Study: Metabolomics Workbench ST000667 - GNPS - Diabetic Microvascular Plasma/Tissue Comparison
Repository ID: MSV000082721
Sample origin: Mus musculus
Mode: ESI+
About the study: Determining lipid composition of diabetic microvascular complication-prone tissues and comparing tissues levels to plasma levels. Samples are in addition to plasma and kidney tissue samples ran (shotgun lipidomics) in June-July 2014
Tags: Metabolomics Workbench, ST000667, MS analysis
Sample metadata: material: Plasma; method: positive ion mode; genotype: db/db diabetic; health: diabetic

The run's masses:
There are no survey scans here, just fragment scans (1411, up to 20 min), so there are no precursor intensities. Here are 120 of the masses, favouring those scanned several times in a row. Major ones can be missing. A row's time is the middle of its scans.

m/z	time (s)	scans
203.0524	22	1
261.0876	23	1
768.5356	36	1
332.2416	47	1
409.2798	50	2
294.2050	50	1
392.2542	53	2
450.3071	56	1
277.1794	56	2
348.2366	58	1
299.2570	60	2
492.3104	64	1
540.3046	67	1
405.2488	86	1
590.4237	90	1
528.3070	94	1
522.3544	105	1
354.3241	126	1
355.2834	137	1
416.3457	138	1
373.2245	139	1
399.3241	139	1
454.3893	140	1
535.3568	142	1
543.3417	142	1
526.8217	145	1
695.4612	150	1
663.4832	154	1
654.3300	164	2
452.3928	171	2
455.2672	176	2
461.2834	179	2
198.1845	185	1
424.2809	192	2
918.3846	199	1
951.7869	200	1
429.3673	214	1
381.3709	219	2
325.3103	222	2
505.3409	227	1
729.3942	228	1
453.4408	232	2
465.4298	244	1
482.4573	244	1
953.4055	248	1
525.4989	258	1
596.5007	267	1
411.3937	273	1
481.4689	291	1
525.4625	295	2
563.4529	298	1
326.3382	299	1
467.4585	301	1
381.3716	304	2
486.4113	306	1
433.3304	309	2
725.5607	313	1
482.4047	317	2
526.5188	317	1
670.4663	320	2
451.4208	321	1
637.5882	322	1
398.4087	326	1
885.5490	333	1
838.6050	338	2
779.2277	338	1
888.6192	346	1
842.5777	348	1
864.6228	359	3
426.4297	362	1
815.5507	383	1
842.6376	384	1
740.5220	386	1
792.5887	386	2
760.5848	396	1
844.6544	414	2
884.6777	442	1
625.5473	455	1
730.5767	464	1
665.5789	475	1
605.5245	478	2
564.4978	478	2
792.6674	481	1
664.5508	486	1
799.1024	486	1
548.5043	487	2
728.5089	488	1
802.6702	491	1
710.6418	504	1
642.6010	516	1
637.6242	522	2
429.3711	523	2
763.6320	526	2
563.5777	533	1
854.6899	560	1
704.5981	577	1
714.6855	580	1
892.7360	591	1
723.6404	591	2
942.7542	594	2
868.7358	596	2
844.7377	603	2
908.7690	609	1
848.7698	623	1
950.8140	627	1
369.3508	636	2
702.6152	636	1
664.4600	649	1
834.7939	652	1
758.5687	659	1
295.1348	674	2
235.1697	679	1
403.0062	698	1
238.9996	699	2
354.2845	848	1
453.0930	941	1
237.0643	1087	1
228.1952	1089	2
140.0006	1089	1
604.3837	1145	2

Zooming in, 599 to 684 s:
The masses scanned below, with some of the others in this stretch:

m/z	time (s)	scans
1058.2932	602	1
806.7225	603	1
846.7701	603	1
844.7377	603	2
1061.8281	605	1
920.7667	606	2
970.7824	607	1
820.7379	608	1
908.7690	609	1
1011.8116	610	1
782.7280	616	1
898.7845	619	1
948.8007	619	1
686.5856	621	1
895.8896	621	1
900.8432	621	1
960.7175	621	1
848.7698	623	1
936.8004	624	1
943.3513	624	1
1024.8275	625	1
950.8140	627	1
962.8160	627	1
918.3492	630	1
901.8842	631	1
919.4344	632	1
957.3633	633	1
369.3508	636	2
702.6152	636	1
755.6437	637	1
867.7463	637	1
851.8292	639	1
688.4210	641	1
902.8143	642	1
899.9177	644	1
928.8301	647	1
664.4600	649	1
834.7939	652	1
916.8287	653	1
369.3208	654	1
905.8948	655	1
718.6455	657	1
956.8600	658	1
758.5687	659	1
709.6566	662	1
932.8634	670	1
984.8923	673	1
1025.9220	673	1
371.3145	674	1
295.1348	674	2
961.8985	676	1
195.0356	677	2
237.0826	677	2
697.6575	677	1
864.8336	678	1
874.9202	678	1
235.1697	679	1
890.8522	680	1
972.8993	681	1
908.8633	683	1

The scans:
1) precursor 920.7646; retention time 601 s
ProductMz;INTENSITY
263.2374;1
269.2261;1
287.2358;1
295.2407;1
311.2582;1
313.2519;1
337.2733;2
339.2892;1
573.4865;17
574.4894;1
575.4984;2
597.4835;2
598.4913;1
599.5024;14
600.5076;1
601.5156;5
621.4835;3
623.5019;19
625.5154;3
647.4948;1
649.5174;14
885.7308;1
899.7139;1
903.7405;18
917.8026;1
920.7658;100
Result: Level 3: TG 56:8 | C59H98O6 | [M+NH4]+.
Assigned peaks: 920.7658 = C59H102NO6+ (precursor) | 903.7405 = C59H99O6+ | 885.7308 = C59H97O5+ | 649.5174 = C43H69O4+ | 623.5019 = C41H67O4+ | 599.5024 = C39H67O4+ | 573.4865 = C37H65O4+ | 337.2733 = C21H37O3+ | 313.2519 = C22H33O+ | 311.2582 = C19H35O3+

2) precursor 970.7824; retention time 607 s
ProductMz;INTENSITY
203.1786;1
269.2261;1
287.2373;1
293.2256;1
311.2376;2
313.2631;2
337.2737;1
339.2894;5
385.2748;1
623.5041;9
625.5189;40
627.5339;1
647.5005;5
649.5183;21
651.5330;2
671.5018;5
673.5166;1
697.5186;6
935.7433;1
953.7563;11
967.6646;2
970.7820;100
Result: Lipid: TG 60:11 (C63H100O6, [M+NH4]+).
Assigned peaks: 970.7820 = C63H104NO6+ (precursor) | 953.7563 = C63H101O6+ | 697.5186 = C47H69O4+ | 671.5018 = C45H67O4+ | 651.5330 = C43H71O4+ | 649.5183 = C43H69O4+ | 647.5005 = C43H67O4+ | 625.5189 = C41H69O4+ | 623.5041 = C41H67O4+ | 339.2894 = C21H39O3+ | 311.2376 = C22H31O+

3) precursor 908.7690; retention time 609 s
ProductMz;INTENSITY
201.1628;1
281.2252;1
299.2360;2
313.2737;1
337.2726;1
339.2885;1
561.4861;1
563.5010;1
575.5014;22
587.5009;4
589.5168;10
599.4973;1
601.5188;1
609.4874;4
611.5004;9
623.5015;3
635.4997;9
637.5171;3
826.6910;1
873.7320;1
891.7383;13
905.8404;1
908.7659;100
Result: The ion is C58H102NO6+. Likely class: Glycerolipids.
Assigned peaks: 908.7659 = C58H102NO6+ (precursor) | 873.7320 = C58H97O5+ | 826.6910 = C52H92NO6+ | 637.5171 = C42H69O4+ | 623.5015 = C41H67O4+ | 609.4874 = C40H65O4+ | 589.5168 = C38H69O4+ | 587.5009 = C38H67O4+ | 575.5014 = C37H67O4+ | 561.4861 = C36H65O4+ | 339.2885 = C21H39O3+ | 337.2726 = C21H37O3+ | 313.2737 = C19H37O3+ | 299.2360 = C21H31O+ | 281.2252 = C21H29+

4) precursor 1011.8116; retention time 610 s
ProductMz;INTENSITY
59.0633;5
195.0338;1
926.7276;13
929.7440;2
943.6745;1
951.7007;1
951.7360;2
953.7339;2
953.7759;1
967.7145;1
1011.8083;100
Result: Tentative composition C65H107N2O6+. Another ion of the same compound would help confirm this.
Assigned peaks: 1011.8083 = C65H107N2O6+ (precursor) | 953.7759 = C62H101N2O5+ | 953.7339 = C61H97N2O6+ | 951.7360 = C62H97NO6+• | 929.7440 = C64H97O4+ | 926.7276 = C60H96NO6+

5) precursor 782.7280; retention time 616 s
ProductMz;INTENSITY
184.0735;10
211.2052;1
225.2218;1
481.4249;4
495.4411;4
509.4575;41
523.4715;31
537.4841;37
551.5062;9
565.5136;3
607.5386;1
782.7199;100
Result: Tentative composition C48H96NO6+.
Assigned peaks: 782.7199 = C48H96NO6+ (precursor) | 551.5062 = C35H67O4+ | 523.4715 = C33H63O4+ | 509.4575 = C32H61O4+ | 495.4411 = C31H59O4+ | 481.4249 = C30H57O4+

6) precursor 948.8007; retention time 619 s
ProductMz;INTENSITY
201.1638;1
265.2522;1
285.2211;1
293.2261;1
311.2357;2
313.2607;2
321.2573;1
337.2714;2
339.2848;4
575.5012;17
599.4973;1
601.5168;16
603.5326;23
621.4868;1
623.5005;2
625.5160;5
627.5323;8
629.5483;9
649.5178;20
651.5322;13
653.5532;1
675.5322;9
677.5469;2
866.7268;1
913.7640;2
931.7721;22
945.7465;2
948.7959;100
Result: Level 3: TG 58:8 | C61H102O6 | [M+NH4]+.
Assigned peaks: 948.7959 = C61H106NO6+ (precursor) | 931.7721 = C61H103O6+ | 913.7640 = C61H101O5+ | 675.5322 = C45H71O4+ | 651.5322 = C43H71O4+ | 649.5178 = C43H69O4+ | 629.5483 = C41H73O4+ | 627.5323 = C41H71O4+ | 623.5005 = C41H67O4+ | 621.4868 = C41H65O4+ | 603.5326 = C39H71O4+ | 601.5168 = C39H69O4+ | 575.5012 = C37H67O4+ | 311.2357 = C22H31O+

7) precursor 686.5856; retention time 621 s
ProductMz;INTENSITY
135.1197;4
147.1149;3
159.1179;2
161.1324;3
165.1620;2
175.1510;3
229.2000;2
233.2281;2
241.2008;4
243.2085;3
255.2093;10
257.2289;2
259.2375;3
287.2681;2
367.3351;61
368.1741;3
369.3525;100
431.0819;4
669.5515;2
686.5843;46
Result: Lipid: CE 20:6 (C47H72O2, [M+NH4]+).
Assigned peaks: 686.5843 = C47H76NO2+ (precursor) | 369.3525 = C27H45+ | 367.3351 = C27H43+

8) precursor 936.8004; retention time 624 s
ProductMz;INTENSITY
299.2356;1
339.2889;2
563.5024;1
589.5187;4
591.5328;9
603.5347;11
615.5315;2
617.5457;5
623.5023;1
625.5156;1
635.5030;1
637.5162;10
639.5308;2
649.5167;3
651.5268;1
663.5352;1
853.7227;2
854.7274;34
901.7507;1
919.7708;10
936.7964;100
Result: The ion is C60H106NO6+. Likely class: Glycerolipids.
Assigned peaks: 936.7964 = C60H106NO6+ (precursor) | 919.7708 = C60H103O6+ | 854.7274 = C54H96NO6+ | 649.5167 = C43H69O4+ | 637.5162 = C42H69O4+ | 603.5347 = C39H71O4+ | 591.5328 = C38H71O4+ | 589.5187 = C38H69O4+ | 339.2889 = C21H39O3+

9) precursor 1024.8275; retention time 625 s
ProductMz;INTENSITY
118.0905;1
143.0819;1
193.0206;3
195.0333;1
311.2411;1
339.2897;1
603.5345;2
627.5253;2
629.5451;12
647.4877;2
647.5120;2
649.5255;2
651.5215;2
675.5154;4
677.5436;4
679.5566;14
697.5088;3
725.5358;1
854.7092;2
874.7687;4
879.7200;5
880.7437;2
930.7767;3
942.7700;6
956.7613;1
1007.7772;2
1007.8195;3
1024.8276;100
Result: Tentative composition C67H110NO6+.
Assigned peaks: 1024.8276 = C67H110NO6+ (precursor) | 942.7700 = C65H100NO3+ | 930.7767 = C64H100NO3+ | 880.7437 = C56H98NO6+ | 879.7200 = C60H95O4+ | 874.7687 = C58H100NO4+ | 854.7092 = C57H92NO4+ | 697.5088 = C46H67NO4+• | 679.5566 = C44H73NO4+• | 677.5436 = C44H71NO4+• | 651.5215 = C42H69NO4+• | 627.5253 = C40H69NO4+• | 603.5345 = C39H71O4+ | 339.2897 = C21H39O3+

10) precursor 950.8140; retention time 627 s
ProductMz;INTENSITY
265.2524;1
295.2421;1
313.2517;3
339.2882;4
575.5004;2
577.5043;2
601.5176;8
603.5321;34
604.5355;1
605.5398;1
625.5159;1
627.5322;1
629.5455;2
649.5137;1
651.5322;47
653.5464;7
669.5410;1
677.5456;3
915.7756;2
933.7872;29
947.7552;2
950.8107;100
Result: triacylglycerol; TG 58:7; C61H104O6; [M+NH4]+. Sum composition; the individual chains are not resolved.
Assigned peaks: 950.8107 = C61H108NO6+ (precursor) | 933.7872 = C61H105O6+ | 651.5322 = C43H71O4+ | 603.5321 = C39H71O4+ | 601.5176 = C39H69O4+ | 339.2882 = C21H39O3+ | 313.2517 = C22H33O+

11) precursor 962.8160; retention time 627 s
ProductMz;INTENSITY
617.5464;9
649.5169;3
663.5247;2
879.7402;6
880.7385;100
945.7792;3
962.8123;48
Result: The ion is C62H108NO6+. Likely class: Glycerolipids.
Assigned peaks: 962.8123 = C62H108NO6+ (precursor) | 880.7385 = C56H98NO6+ | 879.7402 = C57H99O6+

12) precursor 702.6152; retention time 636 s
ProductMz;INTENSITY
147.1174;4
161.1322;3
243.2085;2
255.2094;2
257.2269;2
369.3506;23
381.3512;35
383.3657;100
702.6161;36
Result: Tentatively SE 28:1/20:5, CCC=CCC=CCC=CCC=CCC=CCCCC(=O)OC1CCC2(C)C(=CCC3C2CCC2(C)C(C(C)CCC(C)C(C)C)CCC32)C1 or a related isomer (C48H76O2, [M+NH4]+). Likely class: Steroids and steroid derivatives.
Assigned peaks: 702.6161 = C48H80NO2+ (precursor) | 383.3657 = C28H47+ | 381.3512 = C28H45+ | 369.3506 = C27H45+

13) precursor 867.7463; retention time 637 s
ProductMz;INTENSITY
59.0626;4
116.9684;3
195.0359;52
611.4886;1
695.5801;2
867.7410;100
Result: Tentative composition C54H100NaO6+. Another ion of the same compound would help confirm this.

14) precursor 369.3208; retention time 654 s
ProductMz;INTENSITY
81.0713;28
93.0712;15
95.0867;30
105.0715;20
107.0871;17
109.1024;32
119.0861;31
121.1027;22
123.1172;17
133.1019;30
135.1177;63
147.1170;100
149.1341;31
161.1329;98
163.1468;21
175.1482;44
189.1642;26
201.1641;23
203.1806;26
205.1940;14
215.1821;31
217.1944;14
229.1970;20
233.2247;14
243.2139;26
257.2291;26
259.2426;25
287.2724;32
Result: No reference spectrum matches. No confident formula. Small ions: 161.1329 C12H17+, 147.1170 C11H15+, 135.1177 C10H15+, 133.1019 C10H13+, 123.1172 C9H15+, 119.0861 C9H11+, 109.1024 C8H13+, 95.0867 C7H11+, 93.0712 C7H9+.

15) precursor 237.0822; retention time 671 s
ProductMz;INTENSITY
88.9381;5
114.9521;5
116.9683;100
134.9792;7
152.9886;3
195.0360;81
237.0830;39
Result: Likely inorganic or metal-containing ion.

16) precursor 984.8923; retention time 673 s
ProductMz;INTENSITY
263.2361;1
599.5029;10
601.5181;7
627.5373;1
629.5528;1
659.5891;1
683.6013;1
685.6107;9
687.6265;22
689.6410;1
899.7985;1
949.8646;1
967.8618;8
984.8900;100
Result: The ion is C63H118NO6+. Likely class: Glycerolipids.
Assigned peaks: 984.8900 = C63H118NO6+ (precursor) | 949.8646 = C63H113O5+ | 687.6265 = C45H83O4+ | 685.6107 = C45H81O4+ | 601.5181 = C39H69O4+ | 599.5029 = C39H67O4+

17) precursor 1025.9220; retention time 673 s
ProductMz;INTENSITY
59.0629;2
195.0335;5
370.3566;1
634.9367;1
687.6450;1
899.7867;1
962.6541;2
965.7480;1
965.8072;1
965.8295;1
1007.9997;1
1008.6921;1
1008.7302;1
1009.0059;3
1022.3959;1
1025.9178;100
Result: The ion is C65H121N2O6+. Another ion of the same compound would help confirm this.

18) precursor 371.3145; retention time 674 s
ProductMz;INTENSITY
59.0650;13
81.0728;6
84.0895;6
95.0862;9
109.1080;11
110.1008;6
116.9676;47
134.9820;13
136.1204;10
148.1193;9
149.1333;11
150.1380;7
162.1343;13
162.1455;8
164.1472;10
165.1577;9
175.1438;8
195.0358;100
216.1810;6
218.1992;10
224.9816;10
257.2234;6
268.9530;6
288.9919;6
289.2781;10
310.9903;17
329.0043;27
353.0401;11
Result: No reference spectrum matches. No confident formula. Small ions: 149.1333 C11H17+, 95.0862 C7H11+.

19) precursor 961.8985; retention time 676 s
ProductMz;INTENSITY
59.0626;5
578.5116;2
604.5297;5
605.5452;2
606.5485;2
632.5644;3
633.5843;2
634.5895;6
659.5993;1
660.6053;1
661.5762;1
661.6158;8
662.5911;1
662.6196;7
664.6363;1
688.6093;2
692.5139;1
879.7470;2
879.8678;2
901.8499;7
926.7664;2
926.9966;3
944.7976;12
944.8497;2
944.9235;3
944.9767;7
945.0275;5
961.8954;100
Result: Tentative composition C61H118NO6+. The selected precursor is its M+1 isotope peak.

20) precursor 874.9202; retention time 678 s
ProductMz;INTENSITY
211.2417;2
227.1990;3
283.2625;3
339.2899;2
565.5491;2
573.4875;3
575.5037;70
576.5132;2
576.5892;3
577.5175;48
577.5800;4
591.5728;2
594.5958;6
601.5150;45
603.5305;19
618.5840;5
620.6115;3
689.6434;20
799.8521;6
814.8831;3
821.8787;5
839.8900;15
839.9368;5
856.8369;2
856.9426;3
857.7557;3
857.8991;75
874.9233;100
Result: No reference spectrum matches. No confident formula. Losses from the precursor: NH3 to 857.8991, H2O + NH3 to 839.8900.

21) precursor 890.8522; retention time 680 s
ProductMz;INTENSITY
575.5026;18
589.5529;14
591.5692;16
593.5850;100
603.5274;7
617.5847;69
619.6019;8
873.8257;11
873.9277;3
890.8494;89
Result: Tentative composition C57H112NO5+.
Assigned peaks: 890.8494 = C57H112NO5+ (precursor) | 873.8257 = C57H109O5+ | 619.6019 = C41H79O3+ | 617.5847 = C41H77O3+ | 593.5850 = C39H77O3+ | 591.5692 = C39H75O3+ | 589.5529 = C39H73O3+

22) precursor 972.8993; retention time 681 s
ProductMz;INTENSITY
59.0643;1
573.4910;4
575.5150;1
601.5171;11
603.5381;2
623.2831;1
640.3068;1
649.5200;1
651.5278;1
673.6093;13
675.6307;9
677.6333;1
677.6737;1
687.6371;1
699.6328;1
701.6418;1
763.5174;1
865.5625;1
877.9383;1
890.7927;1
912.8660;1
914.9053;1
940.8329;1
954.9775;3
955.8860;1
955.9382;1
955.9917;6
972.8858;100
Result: The ion is C62H118NO6+. Likely class: Glycerolipids.
Assigned peaks: 701.6418 = C46H85O4+ | 699.6328 = C46H83O4+ | 675.6307 = C44H83O4+ | 603.5381 = C39H71O4+ | 601.5171 = C39H69O4+ | 573.4910 = C37H65O4+

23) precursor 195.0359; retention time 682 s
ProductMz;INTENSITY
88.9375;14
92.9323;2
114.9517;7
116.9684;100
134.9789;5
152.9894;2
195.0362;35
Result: Likely inorganic or metal-containing ion.

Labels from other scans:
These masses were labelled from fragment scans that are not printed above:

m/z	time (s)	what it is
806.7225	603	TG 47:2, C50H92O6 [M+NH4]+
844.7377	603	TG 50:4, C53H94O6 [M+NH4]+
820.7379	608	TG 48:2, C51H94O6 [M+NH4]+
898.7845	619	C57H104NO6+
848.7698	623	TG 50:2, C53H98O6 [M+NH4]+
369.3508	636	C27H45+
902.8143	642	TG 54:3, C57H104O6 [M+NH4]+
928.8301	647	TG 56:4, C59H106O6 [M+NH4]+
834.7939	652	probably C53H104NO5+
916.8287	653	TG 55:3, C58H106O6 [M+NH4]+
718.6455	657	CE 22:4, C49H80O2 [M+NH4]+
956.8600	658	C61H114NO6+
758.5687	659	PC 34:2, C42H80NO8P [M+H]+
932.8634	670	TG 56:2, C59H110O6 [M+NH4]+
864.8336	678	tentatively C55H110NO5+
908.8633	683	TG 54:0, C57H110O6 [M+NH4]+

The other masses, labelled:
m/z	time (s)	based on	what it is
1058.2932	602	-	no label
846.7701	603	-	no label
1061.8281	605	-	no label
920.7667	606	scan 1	TG 56:8, C59H98O6 [M+NH4]+
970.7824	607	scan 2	TG 60:11, C63H100O6 [M+NH4]+
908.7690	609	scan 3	C58H102NO6+
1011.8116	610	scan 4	tentatively C65H107N2O6+
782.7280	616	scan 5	tentatively C48H96NO6+
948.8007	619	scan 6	TG 58:8, C61H102O6 [M+NH4]+
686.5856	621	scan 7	CE 20:6, C47H72O2 [M+NH4]+
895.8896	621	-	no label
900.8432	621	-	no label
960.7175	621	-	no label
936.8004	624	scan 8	C60H106NO6+
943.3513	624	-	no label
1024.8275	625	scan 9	tentatively C67H110NO6+
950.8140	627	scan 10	TG 58:7, C61H104O6 [M+NH4]+
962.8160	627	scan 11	C62H108NO6+
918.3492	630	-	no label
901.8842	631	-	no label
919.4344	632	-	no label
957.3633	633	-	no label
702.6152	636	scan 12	tentatively SE 28:1/20:5 or an isomer, C48H76O2 [M+NH4]+
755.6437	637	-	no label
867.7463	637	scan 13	tentatively C54H100NaO6+
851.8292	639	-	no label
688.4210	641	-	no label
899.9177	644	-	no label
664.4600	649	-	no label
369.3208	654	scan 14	no label
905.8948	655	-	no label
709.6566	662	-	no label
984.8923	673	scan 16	C63H118NO6+
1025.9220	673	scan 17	probably C65H121N2O6+
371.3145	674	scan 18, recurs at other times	no label (perhaps background, or a peak's tail)
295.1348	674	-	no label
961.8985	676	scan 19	perhaps an isotope peak of C61H118NO6+
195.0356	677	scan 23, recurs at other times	probably an inorganic or metal-containing ion (perhaps background, or a peak's tail)
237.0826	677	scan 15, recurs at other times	probably an inorganic or metal-containing ion (perhaps background, or a peak's tail)
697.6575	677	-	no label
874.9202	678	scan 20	no label
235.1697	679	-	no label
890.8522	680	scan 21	tentatively C57H112NO5+
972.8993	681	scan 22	C62H118NO6+